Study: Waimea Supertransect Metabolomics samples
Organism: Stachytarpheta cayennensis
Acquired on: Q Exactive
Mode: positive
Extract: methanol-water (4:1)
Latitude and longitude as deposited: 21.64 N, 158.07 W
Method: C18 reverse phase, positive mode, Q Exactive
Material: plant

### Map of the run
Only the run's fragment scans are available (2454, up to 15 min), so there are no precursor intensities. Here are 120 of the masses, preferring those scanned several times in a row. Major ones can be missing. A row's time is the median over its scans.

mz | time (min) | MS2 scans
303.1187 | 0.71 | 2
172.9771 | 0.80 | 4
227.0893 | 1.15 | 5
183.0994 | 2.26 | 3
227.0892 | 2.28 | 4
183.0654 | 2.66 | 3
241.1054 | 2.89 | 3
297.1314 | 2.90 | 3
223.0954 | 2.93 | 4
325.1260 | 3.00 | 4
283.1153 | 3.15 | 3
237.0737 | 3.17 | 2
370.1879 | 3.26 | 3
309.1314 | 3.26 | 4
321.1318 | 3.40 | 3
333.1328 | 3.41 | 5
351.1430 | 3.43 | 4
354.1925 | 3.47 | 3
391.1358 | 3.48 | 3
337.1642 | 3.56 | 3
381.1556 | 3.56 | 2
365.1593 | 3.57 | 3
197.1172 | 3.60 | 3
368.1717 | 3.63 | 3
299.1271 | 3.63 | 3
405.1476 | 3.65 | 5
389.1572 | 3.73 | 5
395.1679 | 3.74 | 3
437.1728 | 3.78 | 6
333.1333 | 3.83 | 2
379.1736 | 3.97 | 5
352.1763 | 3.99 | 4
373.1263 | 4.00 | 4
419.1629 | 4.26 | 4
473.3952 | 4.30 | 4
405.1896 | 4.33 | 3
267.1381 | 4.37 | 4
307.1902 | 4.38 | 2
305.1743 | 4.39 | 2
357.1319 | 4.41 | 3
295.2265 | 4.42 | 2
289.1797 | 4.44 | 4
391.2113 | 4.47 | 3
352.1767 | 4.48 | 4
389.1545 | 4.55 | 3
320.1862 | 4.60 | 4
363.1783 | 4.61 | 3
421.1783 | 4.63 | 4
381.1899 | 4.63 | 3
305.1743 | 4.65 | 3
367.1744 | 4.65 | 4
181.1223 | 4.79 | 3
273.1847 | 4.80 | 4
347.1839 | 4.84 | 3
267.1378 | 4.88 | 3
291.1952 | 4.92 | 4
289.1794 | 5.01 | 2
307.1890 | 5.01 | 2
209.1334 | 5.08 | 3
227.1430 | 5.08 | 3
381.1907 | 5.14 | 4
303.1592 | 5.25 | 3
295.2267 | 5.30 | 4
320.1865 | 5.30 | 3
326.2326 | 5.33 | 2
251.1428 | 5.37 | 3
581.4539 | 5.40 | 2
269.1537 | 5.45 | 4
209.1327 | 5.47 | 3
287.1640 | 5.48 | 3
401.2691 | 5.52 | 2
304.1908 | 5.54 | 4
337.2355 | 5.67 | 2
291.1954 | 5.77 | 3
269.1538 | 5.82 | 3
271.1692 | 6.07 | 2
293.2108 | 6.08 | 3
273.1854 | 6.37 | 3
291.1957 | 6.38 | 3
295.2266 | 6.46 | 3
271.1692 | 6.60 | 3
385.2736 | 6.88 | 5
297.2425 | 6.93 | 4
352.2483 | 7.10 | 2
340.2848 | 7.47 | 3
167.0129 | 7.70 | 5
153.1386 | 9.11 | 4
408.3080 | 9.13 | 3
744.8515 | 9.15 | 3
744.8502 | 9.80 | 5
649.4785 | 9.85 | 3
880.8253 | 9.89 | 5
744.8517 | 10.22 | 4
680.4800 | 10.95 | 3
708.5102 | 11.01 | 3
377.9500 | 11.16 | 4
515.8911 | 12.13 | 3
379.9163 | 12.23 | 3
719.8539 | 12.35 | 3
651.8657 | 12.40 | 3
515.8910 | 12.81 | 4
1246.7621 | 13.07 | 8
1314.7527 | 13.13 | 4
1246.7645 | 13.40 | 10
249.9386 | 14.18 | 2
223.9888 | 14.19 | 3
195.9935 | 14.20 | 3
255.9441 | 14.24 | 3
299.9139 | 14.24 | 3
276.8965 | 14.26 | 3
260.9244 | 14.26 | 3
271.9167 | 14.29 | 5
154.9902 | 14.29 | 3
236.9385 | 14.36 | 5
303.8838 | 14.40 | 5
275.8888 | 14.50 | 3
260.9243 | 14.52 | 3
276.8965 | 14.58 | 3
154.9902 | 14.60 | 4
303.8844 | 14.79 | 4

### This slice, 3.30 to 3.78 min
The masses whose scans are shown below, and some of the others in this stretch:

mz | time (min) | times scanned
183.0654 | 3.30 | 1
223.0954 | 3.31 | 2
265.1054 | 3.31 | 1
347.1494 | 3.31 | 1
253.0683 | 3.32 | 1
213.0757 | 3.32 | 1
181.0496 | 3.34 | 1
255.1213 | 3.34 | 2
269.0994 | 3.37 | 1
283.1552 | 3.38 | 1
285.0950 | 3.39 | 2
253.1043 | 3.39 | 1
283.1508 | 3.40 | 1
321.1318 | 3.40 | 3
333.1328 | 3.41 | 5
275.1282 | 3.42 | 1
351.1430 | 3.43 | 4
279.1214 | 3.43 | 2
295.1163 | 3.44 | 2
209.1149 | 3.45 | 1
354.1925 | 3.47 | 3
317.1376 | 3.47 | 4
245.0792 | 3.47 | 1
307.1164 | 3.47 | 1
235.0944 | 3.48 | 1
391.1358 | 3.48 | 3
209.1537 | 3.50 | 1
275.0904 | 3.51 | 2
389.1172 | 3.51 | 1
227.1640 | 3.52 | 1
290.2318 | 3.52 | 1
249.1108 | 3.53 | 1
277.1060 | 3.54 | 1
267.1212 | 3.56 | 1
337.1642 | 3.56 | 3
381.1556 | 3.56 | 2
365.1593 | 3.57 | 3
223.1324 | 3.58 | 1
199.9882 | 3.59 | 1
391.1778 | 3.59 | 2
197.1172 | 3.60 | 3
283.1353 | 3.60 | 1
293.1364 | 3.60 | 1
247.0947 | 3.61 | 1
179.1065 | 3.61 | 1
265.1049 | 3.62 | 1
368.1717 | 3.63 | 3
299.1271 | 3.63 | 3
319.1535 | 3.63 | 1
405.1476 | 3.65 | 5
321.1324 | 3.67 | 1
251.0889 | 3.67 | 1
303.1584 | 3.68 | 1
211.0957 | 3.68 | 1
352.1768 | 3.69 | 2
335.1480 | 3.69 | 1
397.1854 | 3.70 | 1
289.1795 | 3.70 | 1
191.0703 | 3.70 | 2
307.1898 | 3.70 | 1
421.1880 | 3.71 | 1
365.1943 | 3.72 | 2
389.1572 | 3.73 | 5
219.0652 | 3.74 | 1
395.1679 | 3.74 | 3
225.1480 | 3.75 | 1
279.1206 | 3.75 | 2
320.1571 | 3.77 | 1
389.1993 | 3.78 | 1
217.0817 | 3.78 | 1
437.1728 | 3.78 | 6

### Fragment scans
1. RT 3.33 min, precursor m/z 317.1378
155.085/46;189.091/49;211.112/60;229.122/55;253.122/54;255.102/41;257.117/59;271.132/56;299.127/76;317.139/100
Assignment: Assigned ions: 299.127 C18H19O4+, 257.117 C16H17O3+, 211.112 C15H15O+. Ion formula C18H21O5+; adduct and structure open.

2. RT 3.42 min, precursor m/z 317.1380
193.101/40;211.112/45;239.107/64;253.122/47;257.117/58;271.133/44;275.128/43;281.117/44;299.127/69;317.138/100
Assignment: Ion formula C18H21O5+; adduct and structure open.

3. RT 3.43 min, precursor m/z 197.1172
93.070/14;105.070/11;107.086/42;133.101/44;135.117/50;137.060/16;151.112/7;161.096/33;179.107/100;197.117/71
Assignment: The precursor loses H2O (water) to 179.107, H4O2 (two waters) to 161.096. [M+H]+, C11H16O3, CC1(C)CC(O)CC2(C)OC(=O)C=C12, Loliolide [level 2]. Belongs to Benzofurans.

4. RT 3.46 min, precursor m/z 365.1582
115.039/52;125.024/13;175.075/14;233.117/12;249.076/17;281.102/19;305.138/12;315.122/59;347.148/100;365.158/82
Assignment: Ranked ion formulas (unconfirmed): C19H25O7+ 0.85. Top candidate: [M+H]+ of C19H24O7. Assuming C19H25O7+: assigned product ions: 347.148 C19H23O6+, 315.122 C18H19O5+. Precursor loses H2O to 347.148, C2H4O2 to 305.138, C5H8O4 to 233.117.

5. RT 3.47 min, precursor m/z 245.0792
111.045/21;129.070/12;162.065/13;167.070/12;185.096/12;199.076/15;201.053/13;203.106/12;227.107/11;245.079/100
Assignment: Ion formula probably C12H14NaO4+. Another ion of the same compound would help confirm this.

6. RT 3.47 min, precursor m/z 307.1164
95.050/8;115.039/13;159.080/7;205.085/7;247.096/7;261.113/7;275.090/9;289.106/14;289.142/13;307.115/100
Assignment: Ion formula probably C14H20NaO6+. Another ion of the same compound would help confirm this.

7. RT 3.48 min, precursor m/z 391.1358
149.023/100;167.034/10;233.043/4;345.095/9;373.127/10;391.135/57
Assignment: Ranked ion formulas (unconfirmed): C18H24NaO8+ 0.65. Top candidate: [M+Na]+ of C18H24O8. Assuming C18H24NaO8+: peaks explained: 373.127 C18H22NaO7+, 345.095 C16H18NaO7+, 167.034 C8H7O4+, 149.023 C8H5O3+.

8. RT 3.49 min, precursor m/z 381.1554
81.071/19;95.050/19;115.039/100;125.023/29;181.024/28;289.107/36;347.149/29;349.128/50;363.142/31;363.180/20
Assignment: Fragments: 349.128 C18H21O7+, 115.039 C5H7O3+. Ion formula probably C19H25O8+.

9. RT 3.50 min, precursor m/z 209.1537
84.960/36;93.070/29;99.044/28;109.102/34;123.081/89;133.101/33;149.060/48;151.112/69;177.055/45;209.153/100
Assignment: Fragments: 151.112 C10H15O+, 133.101 C10H13+, 123.081 C8H11O+, 109.102 C8H13+. Likely formula C13H20O2 ([M+H]+, ion C13H21O2+).
Structure candidates for C13H20O2 [M+H]+, most likely first: CC(=O)C=CC12OC1(C)CCCC2(C)C (22%); 3,5,5-trimethyl-4-(3-oxobutyl)cyclohex-2-en-1-one, CC(=O)CCC1C(C)=CC(=O)CC1(C)C (9%); not listed (69%)

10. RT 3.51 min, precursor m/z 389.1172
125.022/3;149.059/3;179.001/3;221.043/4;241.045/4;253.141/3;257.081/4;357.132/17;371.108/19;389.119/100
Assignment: Precursor loses H2O to 371.108.

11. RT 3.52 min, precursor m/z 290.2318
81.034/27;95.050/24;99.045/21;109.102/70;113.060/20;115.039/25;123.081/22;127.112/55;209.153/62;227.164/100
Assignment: Likely formula C15H28O4 ([M+NH4]+, ion C15H32NO4+). This scan alone may not settle the call.

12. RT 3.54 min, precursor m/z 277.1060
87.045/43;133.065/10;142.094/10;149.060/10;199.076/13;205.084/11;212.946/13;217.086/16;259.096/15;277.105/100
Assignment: Ranked ion formulas (unconfirmed): C15H17O5+ 0.86. Top candidate: [M+H]+ of C15H16O5. Precursor loses H2O to 259.096, C2H4O2 to 217.086. Fragments with one fitting formula: 87.045 C4H7O2+.

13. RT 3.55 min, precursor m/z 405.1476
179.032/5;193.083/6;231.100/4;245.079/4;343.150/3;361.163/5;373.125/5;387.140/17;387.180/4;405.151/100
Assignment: Unknown.

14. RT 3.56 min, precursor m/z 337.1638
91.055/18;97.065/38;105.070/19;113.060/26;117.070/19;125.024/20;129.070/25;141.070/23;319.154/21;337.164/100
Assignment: Fragments: 319.154 C18H23O5+, 141.070 C11H9+, 129.070 C10H9+, 125.024 C6H5O3+, 113.060 C6H9O2+, 97.065 C6H9O+. Ion formula C18H25O6+; adduct and structure open.

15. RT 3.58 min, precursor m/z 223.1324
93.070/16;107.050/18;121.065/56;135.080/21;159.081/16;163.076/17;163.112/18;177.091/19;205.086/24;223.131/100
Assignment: Precursor loses C2H6O to 177.091, C2H4O2 to 163.112. Fragments with one fitting formula: 163.112 C11H15O+, 121.065 C8H9O+, 107.050 C7H7O+, 93.070 C7H9+.

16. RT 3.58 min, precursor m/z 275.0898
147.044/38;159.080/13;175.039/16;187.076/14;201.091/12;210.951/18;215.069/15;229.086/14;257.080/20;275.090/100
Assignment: Precursor loses H2O to 257.080, CH2O2 to 229.086, C2H4O2 to 215.069.

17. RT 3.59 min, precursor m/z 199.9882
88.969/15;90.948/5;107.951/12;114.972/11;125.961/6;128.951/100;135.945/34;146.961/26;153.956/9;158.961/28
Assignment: Reads as inorganic or metal-containing ion.

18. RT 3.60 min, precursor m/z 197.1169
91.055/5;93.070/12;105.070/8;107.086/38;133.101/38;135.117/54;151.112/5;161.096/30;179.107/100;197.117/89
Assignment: Putatively Loliolide (C11H16O3, [M+H]+): CC1(C)CC(O)CC2(C)OC(=O)C=C12. Class: Benzofurans.

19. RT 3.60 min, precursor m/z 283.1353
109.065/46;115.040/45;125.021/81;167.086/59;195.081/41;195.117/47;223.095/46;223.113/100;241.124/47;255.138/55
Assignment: Fragments with one fitting formula: 115.040 C5H7O3+, 109.065 C7H9O+.

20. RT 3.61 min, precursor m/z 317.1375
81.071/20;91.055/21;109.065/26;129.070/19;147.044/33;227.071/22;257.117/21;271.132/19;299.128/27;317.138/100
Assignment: Ion formula C18H21O5+; adduct and structure open.

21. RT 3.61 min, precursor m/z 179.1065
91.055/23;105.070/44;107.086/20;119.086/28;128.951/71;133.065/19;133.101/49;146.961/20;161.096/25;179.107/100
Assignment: Elutes with scan 3, and the two masses fit one molecule, C11H16O3, as [M+H]+ there and [M+H-H2O]+ here. So this ion is probably C11H15O2+.

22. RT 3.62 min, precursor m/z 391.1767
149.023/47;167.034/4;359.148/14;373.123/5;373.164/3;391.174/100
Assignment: Likely formula C21H26O7 ([M+H]+, ion C21H27O7+). This scan alone may not settle the call.
Structure candidates for C21H26O7 [M+H]+, most likely first: Salvinorin B, COC(=O)C1CC(O)C(=O)C2C1(C)CCC1C(=O)OC(c3ccoc3)CC12C (39%); COC1=CC(O)C2CC3OC(=O)CC4C(C)=C(OC)C(=O)C(C2(C)C1=O)C34C (7%); COC1=C(C)C2C(O)C(=O)OC3CC4C(C)C=C(O)C(=O)C4(C)C(C1=O)C32C (5%); not listed (49%)

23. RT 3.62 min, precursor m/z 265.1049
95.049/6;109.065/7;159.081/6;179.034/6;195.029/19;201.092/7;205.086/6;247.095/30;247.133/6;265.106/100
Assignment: Fragments: 247.095 C12H16NaO4+, 109.065 C7H9O+. Likely formula C12H18O5 ([M+Na]+, ion C12H18NaO5+).

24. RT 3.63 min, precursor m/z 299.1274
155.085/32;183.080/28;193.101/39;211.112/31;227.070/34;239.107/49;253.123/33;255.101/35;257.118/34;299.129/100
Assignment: Ion formula C18H19O4+; adduct and structure open.

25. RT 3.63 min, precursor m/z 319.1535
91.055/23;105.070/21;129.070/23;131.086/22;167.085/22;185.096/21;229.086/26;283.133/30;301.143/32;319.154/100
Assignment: Peaks explained: 301.143 C18H21O4+, 283.133 C18H19O3+, 229.086 C14H13O3+, 167.085 C13H11+, 129.070 C10H9+, 91.055 C7H7+. Ion formula C18H23O5+; adduct and structure open.

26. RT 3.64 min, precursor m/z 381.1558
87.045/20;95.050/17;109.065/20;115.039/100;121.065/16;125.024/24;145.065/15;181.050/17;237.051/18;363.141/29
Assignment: Ion formula probably C19H25O8+. This scan alone may not settle the call.

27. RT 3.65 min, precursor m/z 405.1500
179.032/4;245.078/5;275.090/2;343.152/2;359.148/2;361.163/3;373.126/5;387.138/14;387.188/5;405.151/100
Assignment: Precursor loses CH4O to 373.126.

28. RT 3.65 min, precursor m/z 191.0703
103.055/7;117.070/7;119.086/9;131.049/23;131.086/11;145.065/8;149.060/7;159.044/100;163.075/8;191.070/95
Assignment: Assigned product ions: 163.075 C10H11O2+, 159.044 C10H7O2+, 149.060 C9H9O2+, 145.065 C10H9O+, 131.049 C9H7O+, 119.086 C9H11+. Ion formula C11H11O3+; adduct and structure open.

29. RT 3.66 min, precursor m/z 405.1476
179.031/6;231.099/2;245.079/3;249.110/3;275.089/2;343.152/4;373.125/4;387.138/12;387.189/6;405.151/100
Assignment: Precursor loses H2O to 387.138.

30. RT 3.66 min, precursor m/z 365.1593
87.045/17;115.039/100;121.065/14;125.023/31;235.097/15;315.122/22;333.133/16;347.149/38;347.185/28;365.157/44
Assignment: Assigned ions: 347.149 C19H23O6+, 315.122 C18H19O5+, 125.023 C6H5O3+, 115.039 C5H7O3+. Likely formula C19H24O7 ([M+H]+, ion C19H25O7+).

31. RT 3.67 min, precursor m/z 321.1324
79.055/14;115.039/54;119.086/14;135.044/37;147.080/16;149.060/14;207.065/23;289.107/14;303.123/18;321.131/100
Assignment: Ranked ion formulas (unconfirmed): C17H21O6+ 0.89. Top candidate: [M+H]+ of C17H20O6. Assuming C17H21O6+: fragment formulas: 303.123 C17H19O5+, 207.065 C11H11O4+, 147.080 C10H11O+, 135.044 C8H7O2+, 119.086 C9H11+, 115.039 C5H7O3+. Precursor loses H2O to 303.123, CH4O to 289.107.

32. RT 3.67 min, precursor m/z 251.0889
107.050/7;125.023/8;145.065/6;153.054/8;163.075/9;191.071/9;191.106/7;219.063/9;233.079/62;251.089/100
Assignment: Peaks explained: 233.079 C11H14NaO4+, 219.063 C10H12NaO4+. Ion formula probably C11H16NaO5+.

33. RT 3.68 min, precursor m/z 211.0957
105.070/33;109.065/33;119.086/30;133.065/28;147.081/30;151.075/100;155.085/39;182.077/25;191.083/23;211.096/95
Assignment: Ion formula C11H15O4+; adduct and structure open. This scan alone may not settle the call.

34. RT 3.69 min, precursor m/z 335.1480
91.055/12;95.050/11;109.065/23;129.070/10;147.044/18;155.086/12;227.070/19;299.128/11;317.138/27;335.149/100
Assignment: Fragments: 317.138 C18H21O5+, 155.086 C12H11+, 147.044 C9H7O2+, 109.065 C7H9O+. Ion formula probably C18H23O6+.

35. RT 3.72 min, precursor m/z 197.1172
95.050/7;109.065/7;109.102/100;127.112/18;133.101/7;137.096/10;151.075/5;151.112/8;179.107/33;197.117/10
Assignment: Fragment formulas: 179.107 C11H15O2+, 109.102 C8H13+. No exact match. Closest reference: 2-Methyl-3-methoxy-4-phenylbutyric acid, COC(Cc1ccccc1)C(C)C(=O)O ([M+H]+ 209.1172), shifted by -12.0000 (-C). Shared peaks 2, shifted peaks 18. Ion C11H17O3+, neutral C11H16O3. The formula is firmer than the structure.

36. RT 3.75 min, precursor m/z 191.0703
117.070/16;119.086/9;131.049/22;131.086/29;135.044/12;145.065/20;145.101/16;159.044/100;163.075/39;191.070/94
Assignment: Fragment formulas: 163.075 C10H11O2+, 159.044 C10H7O2+. Ion formula C11H11O3+; adduct and structure open.

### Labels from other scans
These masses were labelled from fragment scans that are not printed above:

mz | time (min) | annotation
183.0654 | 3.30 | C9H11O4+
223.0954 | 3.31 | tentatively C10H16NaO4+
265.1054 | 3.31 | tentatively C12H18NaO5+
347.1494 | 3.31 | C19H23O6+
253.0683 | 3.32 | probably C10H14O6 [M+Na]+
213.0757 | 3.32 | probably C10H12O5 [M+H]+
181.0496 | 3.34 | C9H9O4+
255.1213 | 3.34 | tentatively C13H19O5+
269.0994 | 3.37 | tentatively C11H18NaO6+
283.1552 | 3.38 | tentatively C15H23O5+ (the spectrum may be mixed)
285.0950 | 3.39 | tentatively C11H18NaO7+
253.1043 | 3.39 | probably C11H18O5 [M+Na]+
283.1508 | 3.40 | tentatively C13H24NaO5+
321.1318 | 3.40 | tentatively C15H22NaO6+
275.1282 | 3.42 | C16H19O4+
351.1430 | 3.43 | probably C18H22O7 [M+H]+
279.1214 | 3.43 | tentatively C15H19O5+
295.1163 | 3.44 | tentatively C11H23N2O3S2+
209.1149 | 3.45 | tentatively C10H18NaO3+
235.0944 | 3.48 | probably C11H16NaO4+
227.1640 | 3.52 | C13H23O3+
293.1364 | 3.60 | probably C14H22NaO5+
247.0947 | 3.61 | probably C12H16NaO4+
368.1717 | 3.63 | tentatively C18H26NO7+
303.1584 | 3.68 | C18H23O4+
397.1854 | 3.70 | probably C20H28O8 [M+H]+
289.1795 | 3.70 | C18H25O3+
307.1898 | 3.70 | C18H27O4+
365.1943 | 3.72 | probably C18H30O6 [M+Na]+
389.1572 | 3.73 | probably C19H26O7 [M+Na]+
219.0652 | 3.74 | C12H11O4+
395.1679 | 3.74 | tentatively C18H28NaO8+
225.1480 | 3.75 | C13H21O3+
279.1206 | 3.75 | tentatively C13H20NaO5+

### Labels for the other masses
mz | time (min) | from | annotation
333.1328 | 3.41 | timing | probably [M+H-H2O]+ of the molecule that gives 351.1430 (C18H22O7)
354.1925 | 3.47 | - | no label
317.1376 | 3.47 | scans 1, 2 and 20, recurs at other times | C18H21O5+ (perhaps background, or a peak's tail)
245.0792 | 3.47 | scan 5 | tentatively C12H14NaO4+
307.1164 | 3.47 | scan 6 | tentatively C14H20NaO6+
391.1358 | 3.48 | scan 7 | no label
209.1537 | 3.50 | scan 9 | probably C13H20O2 [M+H]+
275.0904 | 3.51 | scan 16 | no label
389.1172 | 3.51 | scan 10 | no label
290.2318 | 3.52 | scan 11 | probably C15H28O4 [M+NH4]+
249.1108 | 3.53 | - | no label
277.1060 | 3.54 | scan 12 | no label
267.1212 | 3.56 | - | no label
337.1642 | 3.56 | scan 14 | C18H25O6+
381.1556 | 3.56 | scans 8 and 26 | tentatively C19H25O8+
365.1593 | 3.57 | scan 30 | probably C19H24O7 [M+H]+
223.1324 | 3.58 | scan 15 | no label
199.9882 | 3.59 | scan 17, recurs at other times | probably an inorganic or metal-containing ion (perhaps background, or a peak's tail)
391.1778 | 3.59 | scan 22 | probably C21H26O7 [M+H]+
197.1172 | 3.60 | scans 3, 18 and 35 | putatively Loliolide, C11H16O3 [M+H]+
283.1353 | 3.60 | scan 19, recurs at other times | no label (perhaps background, or a peak's tail)
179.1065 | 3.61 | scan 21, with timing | probably [M+H-H2O]+ of the molecule that gives 197.1172 (putatively Loliolide)
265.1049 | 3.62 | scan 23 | probably C12H18O5 [M+Na]+
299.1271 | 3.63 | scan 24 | C18H19O4+
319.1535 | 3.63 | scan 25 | C18H23O5+
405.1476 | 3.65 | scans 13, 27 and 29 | no label
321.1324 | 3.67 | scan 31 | no label
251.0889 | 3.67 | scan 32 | tentatively C11H16NaO5+
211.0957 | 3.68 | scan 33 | probably C11H15O4+
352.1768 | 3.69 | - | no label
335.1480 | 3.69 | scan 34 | tentatively C18H23O6+
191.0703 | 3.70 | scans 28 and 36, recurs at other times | C11H11O3+ (perhaps background, or a peak's tail)
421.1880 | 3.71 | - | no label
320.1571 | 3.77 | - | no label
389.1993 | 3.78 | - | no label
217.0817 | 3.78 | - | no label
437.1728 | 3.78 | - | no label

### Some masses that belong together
- At 3.43 min, 2 masses probably come from one molecule, C18H22O7: 351.1430 [M+H]+ and 333.1328 [M+H-H2O]+.
- At 3.60 min, 2 masses probably come from one molecule, putatively Loliolide (C11H16O3): 197.1172 [M+H]+ and 179.1065 [M+H-H2O]+.